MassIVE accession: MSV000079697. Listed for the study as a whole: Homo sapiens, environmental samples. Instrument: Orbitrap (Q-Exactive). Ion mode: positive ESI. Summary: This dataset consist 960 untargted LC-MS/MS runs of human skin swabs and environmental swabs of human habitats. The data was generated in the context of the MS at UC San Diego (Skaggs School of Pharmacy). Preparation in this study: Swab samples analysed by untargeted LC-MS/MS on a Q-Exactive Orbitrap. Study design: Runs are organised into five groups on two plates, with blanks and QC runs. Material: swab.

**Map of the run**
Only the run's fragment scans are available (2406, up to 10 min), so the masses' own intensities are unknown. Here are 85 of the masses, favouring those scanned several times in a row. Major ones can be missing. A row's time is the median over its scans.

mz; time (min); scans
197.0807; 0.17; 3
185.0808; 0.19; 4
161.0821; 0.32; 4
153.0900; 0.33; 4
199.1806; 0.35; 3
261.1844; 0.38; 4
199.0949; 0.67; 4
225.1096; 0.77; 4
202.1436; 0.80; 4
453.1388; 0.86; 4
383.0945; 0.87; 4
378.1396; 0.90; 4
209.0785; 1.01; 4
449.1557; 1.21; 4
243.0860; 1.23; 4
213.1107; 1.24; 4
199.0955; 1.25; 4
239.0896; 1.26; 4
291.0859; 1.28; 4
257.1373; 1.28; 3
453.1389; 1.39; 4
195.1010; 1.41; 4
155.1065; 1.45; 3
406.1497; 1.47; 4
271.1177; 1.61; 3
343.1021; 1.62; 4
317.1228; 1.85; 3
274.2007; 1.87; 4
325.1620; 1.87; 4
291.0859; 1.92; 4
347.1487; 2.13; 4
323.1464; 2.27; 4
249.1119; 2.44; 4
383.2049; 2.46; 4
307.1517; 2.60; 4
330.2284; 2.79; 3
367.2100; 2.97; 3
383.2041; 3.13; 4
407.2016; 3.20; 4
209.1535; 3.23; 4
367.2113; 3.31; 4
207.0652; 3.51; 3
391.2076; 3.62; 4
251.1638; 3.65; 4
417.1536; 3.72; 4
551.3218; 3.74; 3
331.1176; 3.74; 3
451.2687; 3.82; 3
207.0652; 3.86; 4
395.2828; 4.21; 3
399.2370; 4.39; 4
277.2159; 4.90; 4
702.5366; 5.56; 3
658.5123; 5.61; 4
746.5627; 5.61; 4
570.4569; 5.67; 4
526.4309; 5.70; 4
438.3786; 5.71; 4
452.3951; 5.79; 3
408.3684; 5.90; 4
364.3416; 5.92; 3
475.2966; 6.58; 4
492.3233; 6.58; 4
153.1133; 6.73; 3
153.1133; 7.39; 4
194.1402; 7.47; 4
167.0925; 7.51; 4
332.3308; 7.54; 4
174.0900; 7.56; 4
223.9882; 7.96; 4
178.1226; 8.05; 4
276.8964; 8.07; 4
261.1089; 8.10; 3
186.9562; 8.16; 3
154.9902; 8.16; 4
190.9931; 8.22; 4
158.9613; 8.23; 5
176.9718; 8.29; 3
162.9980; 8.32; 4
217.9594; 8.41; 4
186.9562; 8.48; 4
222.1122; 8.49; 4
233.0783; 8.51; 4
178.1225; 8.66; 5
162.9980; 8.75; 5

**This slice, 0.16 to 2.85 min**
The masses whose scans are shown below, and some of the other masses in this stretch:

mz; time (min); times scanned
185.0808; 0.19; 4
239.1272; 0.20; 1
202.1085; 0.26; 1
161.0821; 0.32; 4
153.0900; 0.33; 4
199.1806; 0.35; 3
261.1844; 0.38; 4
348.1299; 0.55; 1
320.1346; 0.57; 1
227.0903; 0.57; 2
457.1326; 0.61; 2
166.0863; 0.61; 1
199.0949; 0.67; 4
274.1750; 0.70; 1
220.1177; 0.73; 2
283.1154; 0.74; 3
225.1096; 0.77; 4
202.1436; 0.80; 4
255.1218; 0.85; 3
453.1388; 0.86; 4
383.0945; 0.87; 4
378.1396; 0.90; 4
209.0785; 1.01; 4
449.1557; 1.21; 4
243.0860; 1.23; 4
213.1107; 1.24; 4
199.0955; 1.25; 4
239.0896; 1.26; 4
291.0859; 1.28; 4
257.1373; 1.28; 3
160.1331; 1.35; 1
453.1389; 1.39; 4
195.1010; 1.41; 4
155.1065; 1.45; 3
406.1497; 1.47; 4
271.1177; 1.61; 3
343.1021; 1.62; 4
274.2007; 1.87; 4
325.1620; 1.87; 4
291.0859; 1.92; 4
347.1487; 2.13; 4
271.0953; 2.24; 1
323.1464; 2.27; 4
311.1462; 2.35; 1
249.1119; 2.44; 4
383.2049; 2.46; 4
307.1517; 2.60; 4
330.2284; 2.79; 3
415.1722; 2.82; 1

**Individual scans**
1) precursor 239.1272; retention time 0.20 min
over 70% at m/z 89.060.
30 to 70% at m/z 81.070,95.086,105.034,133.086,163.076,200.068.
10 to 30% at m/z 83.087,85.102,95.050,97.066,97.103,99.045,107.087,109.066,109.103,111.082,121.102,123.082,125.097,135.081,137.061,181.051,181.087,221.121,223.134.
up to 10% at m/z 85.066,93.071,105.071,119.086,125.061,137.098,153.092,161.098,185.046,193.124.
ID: Ion formula C13H19O4+; adduct and structure open. (p = 0.97).
Peaks:
81.070 C6H9+
85.066 C5H9O+
89.060 C4H9O2+
95.086 C7H11+
105.034 C7H5O+
105.071 C8H9+
119.086 C9H11+
137.061 C8H9O2+
163.076 C10H11O2+

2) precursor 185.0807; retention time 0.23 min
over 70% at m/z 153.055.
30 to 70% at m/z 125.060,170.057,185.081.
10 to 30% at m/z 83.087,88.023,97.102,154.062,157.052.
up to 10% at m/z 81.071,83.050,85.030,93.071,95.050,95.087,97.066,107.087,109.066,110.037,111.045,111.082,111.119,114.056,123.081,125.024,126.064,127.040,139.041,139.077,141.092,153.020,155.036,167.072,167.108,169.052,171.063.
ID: Ion C9H13O4+, likely [M+H]+ of C9H12O4; structure open. (p = 0.99).
Peaks:
97.102 C7H13+
125.060 C7H9O2+
153.055 C8H9O3+
154.062 C8H10O3+•
170.057 C8H10O4+•
185.081 precursor

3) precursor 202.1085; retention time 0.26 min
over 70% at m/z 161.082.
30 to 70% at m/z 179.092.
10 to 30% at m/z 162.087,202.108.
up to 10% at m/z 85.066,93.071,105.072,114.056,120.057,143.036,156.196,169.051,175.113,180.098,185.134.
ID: Ion formula C10H12N5+; adduct and structure open. (p = 0.99).
Peaks:
161.082 C8H9N4+
202.108 precursor

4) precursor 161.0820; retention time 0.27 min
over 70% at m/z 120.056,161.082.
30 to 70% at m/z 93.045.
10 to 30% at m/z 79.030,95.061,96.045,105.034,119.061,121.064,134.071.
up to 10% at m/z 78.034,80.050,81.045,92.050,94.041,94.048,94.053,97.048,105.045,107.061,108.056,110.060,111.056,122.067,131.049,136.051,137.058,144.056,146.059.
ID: Ion formula C8H9N4+; adduct and structure open. (p = 0.97).
Peaks:
79.030 C4H3N2+
92.050 C6H6N+
93.045 C5H5N2+
95.061 C5H7N2+
107.061 C6H7N2+
108.056 C5H6N3+
119.061 C7H7N2+
120.056 C6H6N3+
121.064 C6H7N3+•
134.071 C7H8N3+
161.082 precursor

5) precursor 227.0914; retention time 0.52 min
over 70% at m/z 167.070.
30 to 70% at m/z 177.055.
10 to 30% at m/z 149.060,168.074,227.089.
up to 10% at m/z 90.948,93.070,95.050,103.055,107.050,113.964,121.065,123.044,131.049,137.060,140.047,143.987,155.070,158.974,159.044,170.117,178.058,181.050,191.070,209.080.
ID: Ion C11H15O5+, likely [M+H]+ of C11H14O5; structure open. (p = 0.97).
Peaks:
121.065 C8H9O+
137.060 C8H9O2+
149.060 C9H9O2+
159.044 C10H7O2+
167.070 C9H11O3+
177.055 C10H9O3+
227.089 precursor

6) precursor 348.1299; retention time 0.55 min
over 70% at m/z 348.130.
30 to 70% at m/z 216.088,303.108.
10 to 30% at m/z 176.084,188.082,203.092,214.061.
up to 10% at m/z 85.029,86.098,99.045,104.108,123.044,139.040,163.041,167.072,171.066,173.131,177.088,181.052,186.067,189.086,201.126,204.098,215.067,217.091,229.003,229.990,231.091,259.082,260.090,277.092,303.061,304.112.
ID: [M+H]+ of C15H17N5O5: Kinetin Riboside, OCC1OC(n2cnc3c(NCc4ccco4)ncnc32)C(O)C1O, or an isomer much like it. (p = 0.91).
Peaks:
123.044 C7H7O2+
176.084 C11H12O2+•
188.082 C10H10N3O+
214.061 C11H8N3O2+
216.088 C10H10N5O+
259.082 C12H11N4O3+
277.092 C12H13N4O4+
303.108 C14H15N4O4+
348.130 precursor
Candidates for C15H17N5O5 [M+H]+, with the chance of each:
Kinetin Riboside, OCC1OC(n2cnc3c(NCc4ccco4)ncnc32)C(O)C1O, p=0.48
CC#Cc1nc(N)c2c(C(N)=O)cn(C3OC(CO)C(O)C3O)c2n1, p=0.06
not listed, p=0.46

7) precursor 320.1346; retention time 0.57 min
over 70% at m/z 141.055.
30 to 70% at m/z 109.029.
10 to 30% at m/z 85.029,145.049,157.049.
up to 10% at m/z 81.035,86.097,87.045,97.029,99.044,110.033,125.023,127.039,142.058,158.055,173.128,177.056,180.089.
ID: Ion C13H22NO8+, likely [M+NH4]+ of C13H18O8; structure open. (p = 1.00). Likely class: Organooxygen compounds.
Peaks:
85.029 C4H5O2+
97.029 C5H5O2+
99.044 C5H7O2+
109.029 C6H5O2+
125.023 C6H5O3+
127.039 C6H7O3+
141.055 C7H9O3+
145.049 C6H9O4+
157.049 C7H9O4+
Candidates for C13H18O8 [M+NH4]+, with the chance of each:
Methoxybenzenediol + O-Hex, COc1cc(O)ccc1OC1OC(CO)C(O)C(O)C1O, p=0.26
COc1cc(O)cc(OC2OC(CO)C(O)C(O)C2O)c1, p=0.13
Tachioside, COc1cc(OC2OC(CO)C(O)C(O)C2O)ccc1O, p=0.12
COc1ccc(O)c(OC2OC(CO)C(O)C(O)C2O)c1, p=0.07
COc1c(O)cccc1OC1OC(CO)C(O)C(O)C1O, p=0.06
not listed, p=0.36

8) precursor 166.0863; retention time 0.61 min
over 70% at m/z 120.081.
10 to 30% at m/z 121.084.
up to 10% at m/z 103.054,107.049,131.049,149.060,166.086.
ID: Ion formula C9H12NO2+; adduct and structure open. (p = 1.00).
Peaks:
120.081 C8H10N+
166.086 precursor

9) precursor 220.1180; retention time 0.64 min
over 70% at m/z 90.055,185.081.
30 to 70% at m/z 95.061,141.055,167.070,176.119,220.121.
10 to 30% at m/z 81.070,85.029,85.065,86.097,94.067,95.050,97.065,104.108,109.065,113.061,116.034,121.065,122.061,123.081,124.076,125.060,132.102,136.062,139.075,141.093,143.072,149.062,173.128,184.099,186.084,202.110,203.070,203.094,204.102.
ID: Tentatively pantothenic acid, CC(C)(CO)C(O)C(=O)NCCC(=O)O (C9H17NO5, [M+H]+). A better scan would help confirm this. (p = 0.53).
Peaks:
81.070 C6H9+
85.029 C4H5O2+
85.065 C5H9O+
86.097 C5H12N+
90.055 C3H8NO2+
95.050 C6H7O+
97.065 C6H9O+
109.065 C7H9O+
116.034 C4H6NO3+
121.065 C8H9O+
124.076 C7H10NO+
125.060 C7H9O2+
132.102 C6H14NO2+
139.075 C8H11O2+
141.055 C7H9O3+
167.070 C9H11O3+
185.081 C9H13O4+
Candidates for C9H17NO5 [M+H]+, with the chance of each:
pantothenic acid, CC(C)(CO)C(O)C(=O)NCCC(=O)O, p=0.53
not listed, p=0.47

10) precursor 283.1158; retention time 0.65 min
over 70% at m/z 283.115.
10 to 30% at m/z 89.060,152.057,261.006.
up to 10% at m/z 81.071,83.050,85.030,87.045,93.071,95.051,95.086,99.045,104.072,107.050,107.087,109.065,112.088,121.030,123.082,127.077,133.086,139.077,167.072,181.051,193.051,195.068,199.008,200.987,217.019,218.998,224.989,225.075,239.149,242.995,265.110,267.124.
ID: Small ions: 109.065 C7H9O+, 89.060 C4H9O2+. Commonly read as 89.060 (polyethylene glycol unit), though other structures fit. No confident formula. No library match.

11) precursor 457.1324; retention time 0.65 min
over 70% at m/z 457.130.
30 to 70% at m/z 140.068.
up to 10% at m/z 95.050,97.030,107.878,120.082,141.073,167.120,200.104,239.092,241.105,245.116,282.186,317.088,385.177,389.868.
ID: Tentative composition C18H26NaO12+. This ion alone may not settle the call.

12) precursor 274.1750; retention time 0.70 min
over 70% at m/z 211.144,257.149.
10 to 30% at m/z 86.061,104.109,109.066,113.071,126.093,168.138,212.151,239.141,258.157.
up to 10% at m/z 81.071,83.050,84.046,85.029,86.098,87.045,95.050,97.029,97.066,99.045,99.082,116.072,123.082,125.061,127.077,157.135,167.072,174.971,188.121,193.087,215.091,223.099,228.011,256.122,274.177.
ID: Ion C12H24N3O4+, likely [M+H]+ of C12H23N3O4; structure open. A better scan would help confirm this. (p = 0.84).
Peaks:
113.071 C5H9N2O+
125.061 C7H9O2+
168.138 C10H18NO+
211.144 C11H19N2O2+
257.149 C12H21N2O4+
274.177 precursor
Candidates for C12H23N3O4 [M+H]+, with the chance of each:
Ala-Ala-Ile, CCC(C)C(NC(=O)C(C)NC(=O)C(C)N)C(=O)O, p=0.17
Ala-Ile-Ala, CCC(C)C(NC(=O)C(C)N)C(=O)NC(C)C(=O)O, p=0.14
Ile-Ala-Ala, CCC(C)C(N)C(=O)NC(C)C(=O)NC(C)C(=O)O, p=0.05
not listed, p=0.64

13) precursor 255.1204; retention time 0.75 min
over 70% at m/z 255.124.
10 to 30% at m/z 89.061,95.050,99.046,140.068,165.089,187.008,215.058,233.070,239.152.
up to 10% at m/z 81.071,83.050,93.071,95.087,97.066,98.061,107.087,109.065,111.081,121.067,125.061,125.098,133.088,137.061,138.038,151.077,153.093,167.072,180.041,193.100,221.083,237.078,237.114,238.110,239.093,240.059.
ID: Small ions: 111.081 C7H11O+. No confident formula. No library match.

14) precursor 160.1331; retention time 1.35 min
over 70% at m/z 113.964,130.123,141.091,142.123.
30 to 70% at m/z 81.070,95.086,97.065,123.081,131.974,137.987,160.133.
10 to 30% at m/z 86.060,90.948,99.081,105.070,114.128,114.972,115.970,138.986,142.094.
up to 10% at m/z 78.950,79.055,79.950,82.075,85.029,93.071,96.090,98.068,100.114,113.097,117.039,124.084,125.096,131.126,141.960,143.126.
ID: Ion formula C8H18NO2+; adduct and structure open.

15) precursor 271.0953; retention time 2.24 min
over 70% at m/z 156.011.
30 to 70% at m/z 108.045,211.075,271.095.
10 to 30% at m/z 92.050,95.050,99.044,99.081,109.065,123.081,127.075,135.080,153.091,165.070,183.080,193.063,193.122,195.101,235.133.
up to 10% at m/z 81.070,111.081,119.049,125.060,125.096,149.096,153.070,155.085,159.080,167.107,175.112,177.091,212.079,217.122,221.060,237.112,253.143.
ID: Tentative composition C14H16NaO4+. This ion alone may not settle the call. (p = 0.71).
Peaks:
81.070 C6H9+
95.050 C6H7O+
99.044 C5H7O2+
99.081 C6H11O+
109.065 C7H9O+
111.081 C7H11O+
119.049 C8H7O+
125.060 C7H9O2+
127.075 C7H11O2+
153.070 C12H9+
155.085 C12H11+
159.080 C11H11O+
165.070 C13H9+
167.107 C10H15O2+
175.112 C12H15O+
177.091 C11H13O2+
183.080 C13H11O+
193.063 C12H10NaO+
195.101 C11H15O3+
211.075 C14H11O2+
271.095 precursor

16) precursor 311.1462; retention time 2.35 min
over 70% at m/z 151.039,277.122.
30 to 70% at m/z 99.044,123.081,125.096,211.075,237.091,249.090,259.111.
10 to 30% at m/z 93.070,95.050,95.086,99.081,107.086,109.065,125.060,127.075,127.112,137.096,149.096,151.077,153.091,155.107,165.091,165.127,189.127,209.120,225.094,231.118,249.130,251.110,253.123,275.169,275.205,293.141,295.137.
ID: Small ions: 137.096 C9H13O+, 127.112 C8H15O+, 127.075 C7H11O2+, 125.060 C7H9O2+, 109.065 C7H9O+, 107.086 C8H11+, 99.081 C6H11O+, 99.044 C5H7O2+, 95.086 C7H11+, 95.050 C6H7O+, 93.070 C7H9+. No confident formula. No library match.

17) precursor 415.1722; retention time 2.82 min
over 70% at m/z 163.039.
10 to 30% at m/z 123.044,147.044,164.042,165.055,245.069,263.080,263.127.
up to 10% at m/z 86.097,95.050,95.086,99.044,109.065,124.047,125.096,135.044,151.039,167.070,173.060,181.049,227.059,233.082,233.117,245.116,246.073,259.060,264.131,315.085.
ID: Small ions: 123.044 C7H7O2+. No confident formula. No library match.

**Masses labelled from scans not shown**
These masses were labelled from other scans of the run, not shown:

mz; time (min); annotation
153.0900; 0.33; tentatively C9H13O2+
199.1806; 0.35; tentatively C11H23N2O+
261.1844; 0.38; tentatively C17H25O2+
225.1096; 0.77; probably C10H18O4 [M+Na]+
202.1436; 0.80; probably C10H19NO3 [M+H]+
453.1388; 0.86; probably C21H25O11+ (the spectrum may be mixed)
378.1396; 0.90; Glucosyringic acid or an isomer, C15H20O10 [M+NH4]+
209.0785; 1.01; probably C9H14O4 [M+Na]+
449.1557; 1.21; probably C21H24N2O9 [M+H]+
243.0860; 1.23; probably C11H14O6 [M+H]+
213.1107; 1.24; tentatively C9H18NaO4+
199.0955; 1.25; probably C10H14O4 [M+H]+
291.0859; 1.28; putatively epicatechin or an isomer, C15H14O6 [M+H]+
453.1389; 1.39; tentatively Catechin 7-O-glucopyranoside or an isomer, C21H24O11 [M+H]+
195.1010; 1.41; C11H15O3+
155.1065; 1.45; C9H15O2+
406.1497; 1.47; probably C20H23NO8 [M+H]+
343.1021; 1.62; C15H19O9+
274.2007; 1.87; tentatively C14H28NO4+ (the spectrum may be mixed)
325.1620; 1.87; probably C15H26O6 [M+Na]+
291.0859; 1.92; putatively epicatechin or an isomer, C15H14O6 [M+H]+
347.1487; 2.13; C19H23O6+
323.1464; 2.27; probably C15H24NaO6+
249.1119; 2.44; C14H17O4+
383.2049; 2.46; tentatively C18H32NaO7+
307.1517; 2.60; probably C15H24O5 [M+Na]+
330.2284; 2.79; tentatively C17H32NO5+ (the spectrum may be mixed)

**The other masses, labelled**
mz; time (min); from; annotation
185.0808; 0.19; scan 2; probably C9H12O4 [M+H]+
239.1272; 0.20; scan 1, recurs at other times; C13H19O4+ (perhaps background, or a peak's tail)
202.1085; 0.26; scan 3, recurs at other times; C10H12N5+ (perhaps background, or a peak's tail)
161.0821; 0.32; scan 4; C8H9N4+
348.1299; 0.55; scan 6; Kinetin Riboside or an isomer, C15H17N5O5 [M+H]+
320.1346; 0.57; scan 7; probably C13H18O8 [M+NH4]+
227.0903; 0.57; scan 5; probably C11H14O5 [M+H]+
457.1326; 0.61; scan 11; tentatively C18H26NaO12+
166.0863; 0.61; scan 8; C9H12NO2+
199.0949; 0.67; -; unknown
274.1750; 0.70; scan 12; probably C12H23N3O4 [M+H]+
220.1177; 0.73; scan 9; tentatively pantothenic acid, C9H17NO5 [M+H]+
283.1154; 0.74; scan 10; unknown
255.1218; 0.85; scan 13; unknown
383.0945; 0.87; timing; probably [M+Na]+ of the molecule that gives 378.1396 (Glucosyringic acid or an isomer)
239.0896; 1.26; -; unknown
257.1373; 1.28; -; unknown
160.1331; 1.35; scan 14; probably C8H18NO2+
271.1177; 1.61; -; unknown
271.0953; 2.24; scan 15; tentatively C14H16NaO4+
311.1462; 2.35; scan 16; unknown
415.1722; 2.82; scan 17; unknown

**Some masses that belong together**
- At 0.90 min, 2 masses probably come from one molecule, Glucosyringic acid or an isomer (C15H20O10): 378.1396 [M+NH4]+ and 383.0945 [M+Na]+.